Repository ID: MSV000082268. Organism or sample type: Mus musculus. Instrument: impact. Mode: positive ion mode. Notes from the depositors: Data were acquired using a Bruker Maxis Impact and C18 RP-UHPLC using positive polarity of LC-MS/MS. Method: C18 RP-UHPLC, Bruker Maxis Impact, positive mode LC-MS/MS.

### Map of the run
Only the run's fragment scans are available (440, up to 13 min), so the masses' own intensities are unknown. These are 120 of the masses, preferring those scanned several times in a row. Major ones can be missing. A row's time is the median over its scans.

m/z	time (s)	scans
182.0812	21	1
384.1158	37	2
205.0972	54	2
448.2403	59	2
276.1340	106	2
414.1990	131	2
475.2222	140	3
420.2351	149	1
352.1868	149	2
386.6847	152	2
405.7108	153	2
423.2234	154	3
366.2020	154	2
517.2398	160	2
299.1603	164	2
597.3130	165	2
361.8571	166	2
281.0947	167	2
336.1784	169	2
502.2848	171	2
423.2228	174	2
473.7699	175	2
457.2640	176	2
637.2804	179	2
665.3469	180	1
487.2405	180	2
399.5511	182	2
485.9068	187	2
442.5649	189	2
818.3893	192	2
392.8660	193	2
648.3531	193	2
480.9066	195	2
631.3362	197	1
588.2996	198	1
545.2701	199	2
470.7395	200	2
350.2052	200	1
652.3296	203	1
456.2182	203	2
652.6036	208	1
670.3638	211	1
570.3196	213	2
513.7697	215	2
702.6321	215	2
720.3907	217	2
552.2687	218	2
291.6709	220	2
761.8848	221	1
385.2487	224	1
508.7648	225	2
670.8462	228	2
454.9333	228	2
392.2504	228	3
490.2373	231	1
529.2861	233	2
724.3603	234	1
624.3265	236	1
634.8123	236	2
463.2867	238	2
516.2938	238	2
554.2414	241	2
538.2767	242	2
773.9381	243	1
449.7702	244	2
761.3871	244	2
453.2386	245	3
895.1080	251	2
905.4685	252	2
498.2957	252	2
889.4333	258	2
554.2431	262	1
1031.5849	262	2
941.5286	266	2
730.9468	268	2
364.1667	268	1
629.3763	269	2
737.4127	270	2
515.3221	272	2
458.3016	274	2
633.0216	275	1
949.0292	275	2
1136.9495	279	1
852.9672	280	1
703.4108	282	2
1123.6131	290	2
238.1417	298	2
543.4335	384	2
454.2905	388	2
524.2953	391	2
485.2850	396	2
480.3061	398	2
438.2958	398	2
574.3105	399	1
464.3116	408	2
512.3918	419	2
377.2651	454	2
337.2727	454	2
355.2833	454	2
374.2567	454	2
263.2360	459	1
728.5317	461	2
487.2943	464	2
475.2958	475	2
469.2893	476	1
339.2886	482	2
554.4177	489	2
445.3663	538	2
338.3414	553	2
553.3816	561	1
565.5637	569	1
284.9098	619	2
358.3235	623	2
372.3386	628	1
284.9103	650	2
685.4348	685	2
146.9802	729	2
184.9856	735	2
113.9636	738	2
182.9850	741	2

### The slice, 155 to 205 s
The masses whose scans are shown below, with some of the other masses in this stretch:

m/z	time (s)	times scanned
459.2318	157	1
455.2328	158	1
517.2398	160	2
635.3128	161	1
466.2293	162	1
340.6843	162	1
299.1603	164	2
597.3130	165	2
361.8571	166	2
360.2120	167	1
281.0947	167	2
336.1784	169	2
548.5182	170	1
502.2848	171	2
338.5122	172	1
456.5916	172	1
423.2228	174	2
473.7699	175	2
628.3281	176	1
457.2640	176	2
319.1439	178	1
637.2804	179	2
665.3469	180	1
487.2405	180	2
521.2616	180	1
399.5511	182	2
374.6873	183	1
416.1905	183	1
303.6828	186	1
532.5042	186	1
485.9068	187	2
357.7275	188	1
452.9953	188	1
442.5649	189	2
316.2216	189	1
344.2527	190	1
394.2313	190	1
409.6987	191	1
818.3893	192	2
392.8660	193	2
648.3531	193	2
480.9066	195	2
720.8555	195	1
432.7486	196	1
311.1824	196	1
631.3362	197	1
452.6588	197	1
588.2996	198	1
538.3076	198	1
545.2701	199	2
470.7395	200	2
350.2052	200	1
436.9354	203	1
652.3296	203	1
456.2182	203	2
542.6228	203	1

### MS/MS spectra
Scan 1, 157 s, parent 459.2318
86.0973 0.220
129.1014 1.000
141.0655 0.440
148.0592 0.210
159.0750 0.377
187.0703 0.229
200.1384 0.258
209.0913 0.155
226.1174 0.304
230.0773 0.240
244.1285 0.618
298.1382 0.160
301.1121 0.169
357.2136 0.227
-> Low-mass fragments fit 86.0973 C5H12N+. Commonly read as 86.0973 (leucine or isoleucine immonium), though other structures fit. Formula candidates: C21H35N2O9+ 0.09.

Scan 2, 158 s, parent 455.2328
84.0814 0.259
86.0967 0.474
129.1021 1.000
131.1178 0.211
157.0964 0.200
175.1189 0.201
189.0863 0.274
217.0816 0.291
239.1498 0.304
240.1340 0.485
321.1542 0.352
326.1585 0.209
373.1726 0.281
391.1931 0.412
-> Low-mass fragments fit 86.0967 C5H12N+, 84.0814 C5H10N+. Commonly read as 86.0967 (leucine or isoleucine immonium), 84.0814 (lysine or pipecolate immonium), though other structures fit.

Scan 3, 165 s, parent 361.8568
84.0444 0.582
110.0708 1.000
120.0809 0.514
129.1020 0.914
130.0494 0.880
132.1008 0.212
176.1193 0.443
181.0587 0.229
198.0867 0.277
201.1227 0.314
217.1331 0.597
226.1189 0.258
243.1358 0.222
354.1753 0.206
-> Low-mass fragments fit 120.0809 C8H10N+, 84.0444 C4H6NO+. Commonly read as 120.0809 (phenylalanine immonium), 84.0444 (glutamate or glutamine fragment), though other structures fit.

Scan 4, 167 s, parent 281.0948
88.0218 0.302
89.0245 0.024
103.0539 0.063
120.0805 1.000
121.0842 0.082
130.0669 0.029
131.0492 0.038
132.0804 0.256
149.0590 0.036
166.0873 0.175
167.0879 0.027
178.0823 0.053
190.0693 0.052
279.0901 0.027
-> [M+H]+ of C13H16N2O3S; probably 3-phenyl-2-(1,3-thiazolidine-4-carbonylamino)propanoic acid, O=C(O)C(Cc1ccccc1)NC(=O)C1CSCN1 or a near isomer. Confidence 0.72.
Assigned peaks: 88.0218 C3H6NS+; 103.0539 C8H7+; 120.0805 C8H10N+; 132.0804 C9H10N+; 190.0693 C11H12NS+ loss of C2H5NO3

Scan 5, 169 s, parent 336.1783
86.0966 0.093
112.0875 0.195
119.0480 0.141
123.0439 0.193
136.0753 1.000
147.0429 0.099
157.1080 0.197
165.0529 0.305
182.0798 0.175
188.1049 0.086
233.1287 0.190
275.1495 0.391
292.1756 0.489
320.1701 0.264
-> Ion C18H26NO5+, likely [M+H]+ of C18H25NO5; structure open. Confidence 0.75.
Assigned peaks: 86.0966 C5H12N+; 119.0480 C8H7O+; 123.0439 C7H7O2+; 136.0753 C8H10NO+; 147.0429 C9H7O2+; 165.0529 C9H9O3+; 182.0798 C9H12NO3+; 188.1049 C12H14NO+

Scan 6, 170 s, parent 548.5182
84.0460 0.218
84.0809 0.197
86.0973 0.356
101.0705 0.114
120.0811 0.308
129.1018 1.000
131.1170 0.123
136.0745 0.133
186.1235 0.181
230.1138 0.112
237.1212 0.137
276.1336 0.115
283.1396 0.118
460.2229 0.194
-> Low-mass fragments fit 101.0705 C4H9N2O+, 86.0973 C5H12N+, 84.0809 C5H10N+. Commonly read as 86.0973 (leucine or isoleucine immonium), 84.0809 (lysine or pipecolate immonium), though other structures fit.

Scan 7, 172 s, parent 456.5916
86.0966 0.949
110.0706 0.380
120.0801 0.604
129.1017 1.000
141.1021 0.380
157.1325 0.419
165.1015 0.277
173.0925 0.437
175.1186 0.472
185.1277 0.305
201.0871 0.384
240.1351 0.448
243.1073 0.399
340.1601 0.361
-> Low-mass fragments fit 86.0966 C5H12N+. Commonly read as 86.0966 (leucine or isoleucine immonium), though other structures fit.

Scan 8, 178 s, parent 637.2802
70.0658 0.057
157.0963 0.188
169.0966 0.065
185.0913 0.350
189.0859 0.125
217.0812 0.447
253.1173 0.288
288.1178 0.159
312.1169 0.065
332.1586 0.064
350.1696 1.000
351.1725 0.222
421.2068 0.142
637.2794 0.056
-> Ion C28H41N6O11+, likely [M+H]+ of C28H40N6O11; structure open. Confidence 0.98.
Structure candidates for C28H40N6O11 [M+H]+, most likely first: CC(NC(=O)C(CC(=O)O)NC(=O)C(N)C(C)O)C(=O)N1CCCC1C(=O)NC(CO)C(=O)NC(Cc1ccccc1)C(=O)O (in silico), p=0.10; none of these, p=0.90
Assigned peaks: 70.0658 C4H8N+; 157.0963 C7H13N2O2+; 169.0966 C8H13N2O2+; 185.0913 C8H13N2O3+; 288.1178 C11H18N3O6+; 312.1169 C13H18N3O6+; 332.1586 C17H22N3O4+; 637.2794 C28H41N6O11+ precursor

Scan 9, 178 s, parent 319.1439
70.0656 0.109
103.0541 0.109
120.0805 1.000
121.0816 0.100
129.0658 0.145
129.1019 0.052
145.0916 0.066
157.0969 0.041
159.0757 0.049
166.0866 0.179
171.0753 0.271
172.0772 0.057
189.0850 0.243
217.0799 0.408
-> Low-mass fragments fit 120.0805 C8H10N+, 103.0541 C8H7+, 70.0656 C4H8N+. Commonly read as 120.0805 (phenylalanine immonium), though other structures fit.

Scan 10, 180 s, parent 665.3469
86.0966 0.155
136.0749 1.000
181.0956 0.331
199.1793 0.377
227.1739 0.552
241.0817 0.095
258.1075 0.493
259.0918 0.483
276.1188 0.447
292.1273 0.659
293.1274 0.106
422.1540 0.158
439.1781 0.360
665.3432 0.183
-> Ion C31H49N6O10+, likely [M+H]+ of C31H48N6O10; structure open. Confidence 0.97.
Structure candidates for C31H48N6O10 [M+H]+, most likely first: CC(C)CC(N)C(=O)NC(CC(C)C)C(=O)NC(Cc1ccc(O)cc1)C(=O)NC(CCC(N)=O)C(=O)NC(CCC(=O)O)C(=O)O, p=0.17; CCC(C)C(NC(=O)C(N)CC(C)C)C(=O)NC(Cc1ccc(O)cc1)C(=O)NC(CCC(N)=O)C(=O)NC(CCC(=O)O)C(=O)O (in silico), p=0.04; CCC(C)C(N)C(=O)NC(C(=O)NC(Cc1ccc(O)cc1)C(=O)NC(CCC(N)=O)C(=O)NC(CCC(=O)O)C(=O)O)C(C)CC (in silico), p=0.04; none of these, p=0.75
Assigned peaks: 86.0966 C5H12N+; 136.0749 C8H10NO+; 181.0956 C9H13N2O2+; 199.1793 C11H23N2O+; 227.1739 C12H23N2O2+; 258.1075 C10H16N3O5+; 292.1273 C14H18N3O4+; 293.1274 C18H17N2O2+; 422.1540 C19H24N3O8+; 665.3432 C31H49N6O10+ precursor

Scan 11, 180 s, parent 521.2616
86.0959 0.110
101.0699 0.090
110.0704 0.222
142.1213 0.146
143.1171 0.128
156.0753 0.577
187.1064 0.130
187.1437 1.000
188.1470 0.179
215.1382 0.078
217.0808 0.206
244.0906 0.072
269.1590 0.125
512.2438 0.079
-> Low-mass fragments fit 101.0699 C4H9N2O+, 86.0959 C5H12N+.

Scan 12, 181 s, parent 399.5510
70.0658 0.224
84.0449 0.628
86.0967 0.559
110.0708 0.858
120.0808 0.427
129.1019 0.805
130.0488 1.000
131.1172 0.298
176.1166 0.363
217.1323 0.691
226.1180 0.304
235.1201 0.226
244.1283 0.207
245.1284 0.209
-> Low-mass fragments fit 120.0808 C8H10N+, 86.0967 C5H12N+, 84.0449 C4H6NO+, 70.0658 C4H8N+. Commonly read as 120.0808 (phenylalanine immonium), 86.0967 (leucine or isoleucine immonium), 84.0449 (glutamate or glutamine fragment), though other structures fit.

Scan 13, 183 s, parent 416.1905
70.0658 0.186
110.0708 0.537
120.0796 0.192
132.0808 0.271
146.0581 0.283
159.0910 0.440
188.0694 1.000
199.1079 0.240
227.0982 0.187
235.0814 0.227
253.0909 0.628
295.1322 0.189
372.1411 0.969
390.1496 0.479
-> Low-mass fragments fit 132.0808 C9H10N+, 70.0658 C4H8N+. Commonly read as 70.0658 (proline immonium), though other structures fit.

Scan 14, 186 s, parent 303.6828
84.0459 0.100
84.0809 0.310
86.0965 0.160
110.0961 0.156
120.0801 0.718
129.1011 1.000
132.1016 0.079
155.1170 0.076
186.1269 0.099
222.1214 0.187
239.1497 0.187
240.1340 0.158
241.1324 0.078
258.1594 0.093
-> Low-mass fragments fit 86.0965 C5H12N+, 84.0809 C5H10N+. Commonly read as 86.0965 (leucine or isoleucine immonium), 84.0809 (lysine or pipecolate immonium), though other structures fit.

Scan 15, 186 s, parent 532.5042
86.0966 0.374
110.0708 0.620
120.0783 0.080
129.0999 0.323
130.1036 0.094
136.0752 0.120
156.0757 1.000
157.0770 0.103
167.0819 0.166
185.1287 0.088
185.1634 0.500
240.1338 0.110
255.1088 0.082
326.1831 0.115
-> Low-mass fragments fit 86.0966 C5H12N+.

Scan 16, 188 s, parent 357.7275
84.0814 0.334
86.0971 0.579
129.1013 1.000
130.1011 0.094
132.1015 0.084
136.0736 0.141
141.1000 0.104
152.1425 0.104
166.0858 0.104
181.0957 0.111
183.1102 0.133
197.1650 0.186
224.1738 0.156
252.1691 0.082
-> Low-mass fragments fit 86.0971 C5H12N+, 84.0814 C5H10N+. Commonly read as 86.0971 (leucine or isoleucine immonium), 84.0814 (lysine or pipecolate immonium), though other structures fit.

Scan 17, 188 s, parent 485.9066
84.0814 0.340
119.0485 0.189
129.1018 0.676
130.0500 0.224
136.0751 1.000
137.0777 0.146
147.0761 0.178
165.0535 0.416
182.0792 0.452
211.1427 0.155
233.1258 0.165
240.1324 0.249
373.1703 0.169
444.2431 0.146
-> Low-mass fragments fit 84.0814 C5H10N+. Commonly read as 84.0814 (lysine or pipecolate immonium), though other structures fit.

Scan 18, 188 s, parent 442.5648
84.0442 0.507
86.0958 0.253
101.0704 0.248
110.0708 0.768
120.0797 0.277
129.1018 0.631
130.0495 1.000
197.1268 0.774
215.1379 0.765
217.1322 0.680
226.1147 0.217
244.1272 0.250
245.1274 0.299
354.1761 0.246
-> Low-mass fragments fit 101.0704 C4H9N2O+, 86.0958 C5H12N+, 84.0442 C4H6NO+. Commonly read as 86.0958 (leucine or isoleucine immonium), 84.0442 (glutamate or glutamine fragment), though other structures fit.

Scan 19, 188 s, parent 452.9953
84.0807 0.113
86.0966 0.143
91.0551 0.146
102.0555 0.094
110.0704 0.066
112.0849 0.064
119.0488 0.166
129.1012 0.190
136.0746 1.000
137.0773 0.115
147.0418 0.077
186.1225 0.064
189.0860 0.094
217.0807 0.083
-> Low-mass fragments fit 102.0555 C4H8NO2+, 86.0966 C5H12N+, 84.0807 C5H10N+.

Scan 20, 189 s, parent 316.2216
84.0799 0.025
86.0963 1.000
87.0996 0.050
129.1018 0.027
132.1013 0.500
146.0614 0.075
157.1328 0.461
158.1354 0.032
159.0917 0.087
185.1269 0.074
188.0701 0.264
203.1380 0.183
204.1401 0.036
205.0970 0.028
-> Ion C15H30N3O4+, likely [M+H]+ of C15H29N3O4; structure open. Confidence 0.97.
Structure candidates for C15H29N3O4 [M+H]+, most likely first: Leu-Ala-Leu, CC(C)CC(N)C(=O)NC(C)C(=O)NC(CC(C)C)C(=O)O, p=0.13; Leu-Ala-Ile, CCC(C)C(NC(=O)C(C)NC(=O)C(N)CC(C)C)C(=O)O, p=0.04; Ile-Ala-Leu, CCC(C)C(N)C(=O)NC(C)C(=O)NC(CC(C)C)C(=O)O, p=0.04; Ile-Ala-Ile, CCC(C)C(N)C(=O)NC(C)C(=O)NC(C(=O)O)C(C)CC, p=0.03; none of these, p=0.76
Assigned peaks: 86.0963 C5H12N+; 132.1013 C6H14NO2+; 157.1328 C8H17N2O+; 159.0917 C10H11N2+; 185.1269 C9H17N2O2+; 203.1380 C9H19N2O3+

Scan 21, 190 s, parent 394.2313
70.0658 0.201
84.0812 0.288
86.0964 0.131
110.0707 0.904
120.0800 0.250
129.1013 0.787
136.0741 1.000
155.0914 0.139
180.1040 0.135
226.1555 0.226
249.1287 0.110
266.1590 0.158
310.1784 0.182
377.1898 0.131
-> Ion C20H32N3O5+, likely [M+H]+ of C20H31N3O5; structure open. A better scan would help confirm this. Confidence 0.90.
Structure candidates for C20H31N3O5 [M+H]+, most likely first: Tyr-Val-Leu, CC(C)CC(NC(=O)C(NC(=O)C(N)Cc1ccc(O)cc1)C(C)C)C(=O)O, p=0.09; Tyr-Val-Ile, CCC(C)C(NC(=O)C(NC(=O)C(N)Cc1ccc(O)cc1)C(C)C)C(=O)O, p=0.05; Tyr-Leu-Val, CC(C)CC(NC(=O)C(N)Cc1ccc(O)cc1)C(=O)NC(C(=O)O)C(C)C, p=0.03; none of these, p=0.83
Assigned peaks: 70.0658 C4H8N+; 84.0812 C5H10N+; 86.0964 C5H12N+; 110.0707 C5H8N3+; 120.0800 C8H10N+; 129.1013 C6H13N2O+; 136.0741 C8H10NO+

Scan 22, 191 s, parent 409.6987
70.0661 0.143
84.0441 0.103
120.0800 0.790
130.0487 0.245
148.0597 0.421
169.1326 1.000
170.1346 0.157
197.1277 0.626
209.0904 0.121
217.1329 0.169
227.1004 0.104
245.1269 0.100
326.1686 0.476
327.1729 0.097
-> Low-mass fragments fit 70.0661 C4H8N+.

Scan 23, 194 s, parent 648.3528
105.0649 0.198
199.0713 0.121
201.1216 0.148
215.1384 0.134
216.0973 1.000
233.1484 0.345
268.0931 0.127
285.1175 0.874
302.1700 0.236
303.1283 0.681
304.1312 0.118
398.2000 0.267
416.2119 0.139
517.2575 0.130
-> Ion C27H50N7O11+, likely [M+H]+ of C27H49N7O11; structure open. Confidence 0.80.
Assigned peaks: 105.0649 C3H9N2O2+; 201.1216 C9H17N2O3+; 215.1384 C10H19N2O3+

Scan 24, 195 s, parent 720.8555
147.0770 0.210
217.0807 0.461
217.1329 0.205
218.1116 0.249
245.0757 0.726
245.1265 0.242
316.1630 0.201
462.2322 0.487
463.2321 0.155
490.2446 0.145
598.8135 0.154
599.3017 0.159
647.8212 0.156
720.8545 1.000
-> No confident match or formula.

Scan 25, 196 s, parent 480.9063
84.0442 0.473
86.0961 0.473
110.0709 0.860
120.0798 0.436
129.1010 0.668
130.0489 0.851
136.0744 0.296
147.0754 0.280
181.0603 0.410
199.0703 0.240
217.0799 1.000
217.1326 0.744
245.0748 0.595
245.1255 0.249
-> Low-mass fragments fit 86.0961 C5H12N+, 84.0442 C4H6NO+. Commonly read as 86.0961 (leucine or isoleucine immonium), 84.0442 (glutamate or glutamine fragment), though other structures fit.

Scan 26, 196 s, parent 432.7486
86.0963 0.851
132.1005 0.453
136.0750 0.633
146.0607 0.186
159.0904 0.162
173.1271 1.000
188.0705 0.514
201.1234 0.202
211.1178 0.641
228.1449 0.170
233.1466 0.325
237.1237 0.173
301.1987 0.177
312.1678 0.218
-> Low-mass fragments fit 86.0963 C5H12N+. Commonly read as 86.0963 (leucine or isoleucine immonium), though other structures fit.

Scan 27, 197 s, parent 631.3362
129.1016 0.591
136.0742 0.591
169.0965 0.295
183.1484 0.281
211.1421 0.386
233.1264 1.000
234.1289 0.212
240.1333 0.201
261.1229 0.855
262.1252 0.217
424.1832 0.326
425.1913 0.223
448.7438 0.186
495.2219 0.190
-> Unknown.

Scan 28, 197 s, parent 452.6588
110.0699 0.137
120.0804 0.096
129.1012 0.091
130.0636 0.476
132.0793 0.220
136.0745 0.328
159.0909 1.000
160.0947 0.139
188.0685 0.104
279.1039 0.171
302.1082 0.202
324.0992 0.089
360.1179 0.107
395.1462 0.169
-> Low-mass fragments fit 120.0804 C8H10N+.

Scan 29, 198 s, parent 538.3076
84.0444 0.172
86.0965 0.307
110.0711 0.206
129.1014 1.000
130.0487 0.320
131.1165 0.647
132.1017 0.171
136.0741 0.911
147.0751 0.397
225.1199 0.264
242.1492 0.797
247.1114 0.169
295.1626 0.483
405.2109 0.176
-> Low-mass fragments fit 86.0965 C5H12N+, 84.0444 C4H6NO+. Commonly read as 86.0965 (leucine or isoleucine immonium), 84.0444 (glutamate or glutamine fragment), though other structures fit.

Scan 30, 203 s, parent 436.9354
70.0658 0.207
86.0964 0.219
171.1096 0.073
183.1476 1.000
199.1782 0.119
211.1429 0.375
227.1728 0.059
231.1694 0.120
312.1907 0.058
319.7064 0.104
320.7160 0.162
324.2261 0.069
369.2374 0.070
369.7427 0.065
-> Low-mass fragments fit 86.0964 C5H12N+, 70.0658 C4H8N+. Commonly read as 86.0964 (leucine or isoleucine immonium), 70.0658 (proline immonium), though other structures fit.

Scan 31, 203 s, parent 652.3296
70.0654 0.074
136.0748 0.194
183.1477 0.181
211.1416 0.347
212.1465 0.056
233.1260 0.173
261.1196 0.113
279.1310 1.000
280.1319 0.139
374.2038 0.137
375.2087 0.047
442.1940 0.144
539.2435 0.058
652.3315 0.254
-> [M+H]+ of C34H45N5O8; a weak lead is CC(C)CC(N)C(=O)N1CCCC1C(=O)NC(Cc1ccc(O)cc1)C(=O)N1CCCC1C(=O)NC(Cc1ccc(O)cc1)C(=O)O or something close to it. Confidence 0.51.
Structure candidates for C34H45N5O8 [M+H]+, most likely first: CC(C)CC(N)C(=O)N1CCCC1C(=O)NC(Cc1ccc(O)cc1)C(=O)N1CCCC1C(=O)NC(Cc1ccc(O)cc1)C(=O)O, p=0.24; CCC(C)C(N)C(=O)N1CCCC1C(=O)NC(Cc1ccc(O)cc1)C(=O)N1CCCC1C(=O)NC(Cc1ccc(O)cc1)C(=O)O (in silico), p=0.04; none of these, p=0.72
Assigned peaks: 70.0654 C4H8N+; 136.0748 C8H10NO+; 183.1477 C10H19N2O+; 233.1260 C13H17N2O2+; 539.2435 C28H35N4O7+; 652.3315 C34H46N5O8+ precursor

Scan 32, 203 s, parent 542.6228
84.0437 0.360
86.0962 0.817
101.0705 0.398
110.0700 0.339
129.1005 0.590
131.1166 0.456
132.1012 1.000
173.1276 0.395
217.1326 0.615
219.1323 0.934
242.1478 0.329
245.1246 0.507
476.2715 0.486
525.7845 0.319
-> Low-mass fragments fit 101.0705 C4H9N2O+, 86.0962 C5H12N+. Commonly read as 86.0962 (leucine or isoleucine immonium), though other structures fit.

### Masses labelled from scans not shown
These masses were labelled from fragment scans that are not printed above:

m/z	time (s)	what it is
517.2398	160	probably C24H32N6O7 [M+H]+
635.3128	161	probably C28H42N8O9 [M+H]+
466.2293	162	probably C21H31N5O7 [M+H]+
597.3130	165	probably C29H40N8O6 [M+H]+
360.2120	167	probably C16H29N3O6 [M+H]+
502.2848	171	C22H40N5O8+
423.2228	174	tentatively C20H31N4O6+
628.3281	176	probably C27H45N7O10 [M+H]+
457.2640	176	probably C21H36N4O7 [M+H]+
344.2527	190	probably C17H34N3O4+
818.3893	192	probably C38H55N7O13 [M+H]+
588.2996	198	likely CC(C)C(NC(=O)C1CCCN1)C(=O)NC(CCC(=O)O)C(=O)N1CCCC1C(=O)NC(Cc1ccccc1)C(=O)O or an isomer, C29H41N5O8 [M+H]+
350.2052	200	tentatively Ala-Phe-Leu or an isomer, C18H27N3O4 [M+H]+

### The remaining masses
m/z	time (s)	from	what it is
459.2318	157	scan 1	unlabelled
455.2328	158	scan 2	unlabelled
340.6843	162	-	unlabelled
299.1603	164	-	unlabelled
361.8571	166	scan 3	unlabelled
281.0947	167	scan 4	likely 3-phenyl-2-(1,3-thiazolidine-4-carbonylamino)propanoic acid or an isomer, C13H16N2O3S [M+H]+
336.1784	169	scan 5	probably C18H25NO5 [M+H]+
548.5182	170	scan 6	unlabelled
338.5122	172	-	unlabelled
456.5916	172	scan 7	unlabelled
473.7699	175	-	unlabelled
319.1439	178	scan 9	unlabelled
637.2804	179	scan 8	probably C28H40N6O11 [M+H]+
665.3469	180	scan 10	probably C31H48N6O10 [M+H]+
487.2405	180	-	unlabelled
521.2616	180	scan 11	unlabelled
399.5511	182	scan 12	unlabelled
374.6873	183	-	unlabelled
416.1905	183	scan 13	unlabelled
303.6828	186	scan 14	unlabelled
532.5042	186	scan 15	unlabelled
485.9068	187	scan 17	unlabelled
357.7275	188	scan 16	unlabelled
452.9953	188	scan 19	unlabelled
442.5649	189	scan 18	unlabelled
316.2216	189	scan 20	probably C15H29N3O4 [M+H]+
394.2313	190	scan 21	probably C20H31N3O5 [M+H]+
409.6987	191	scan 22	unlabelled
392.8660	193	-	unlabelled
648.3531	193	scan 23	probably C27H49N7O11 [M+H]+
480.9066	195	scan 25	unlabelled
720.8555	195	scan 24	unlabelled
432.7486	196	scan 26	unlabelled
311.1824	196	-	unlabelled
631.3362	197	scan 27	unlabelled
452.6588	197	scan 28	unlabelled
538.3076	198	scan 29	unlabelled
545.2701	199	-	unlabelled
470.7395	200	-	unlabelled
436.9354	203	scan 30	unlabelled
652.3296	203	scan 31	tentatively CC(C)CC(N)C(=O)N1CCCC1C(=O)NC(Cc1ccc(O)cc1)C(=O)N1CCCC1C(=O)NC(Cc1ccc(O)cc1)C(=O)O or an isomer, C34H45N5O8 [M+H]+
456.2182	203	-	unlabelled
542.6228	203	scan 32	unlabelled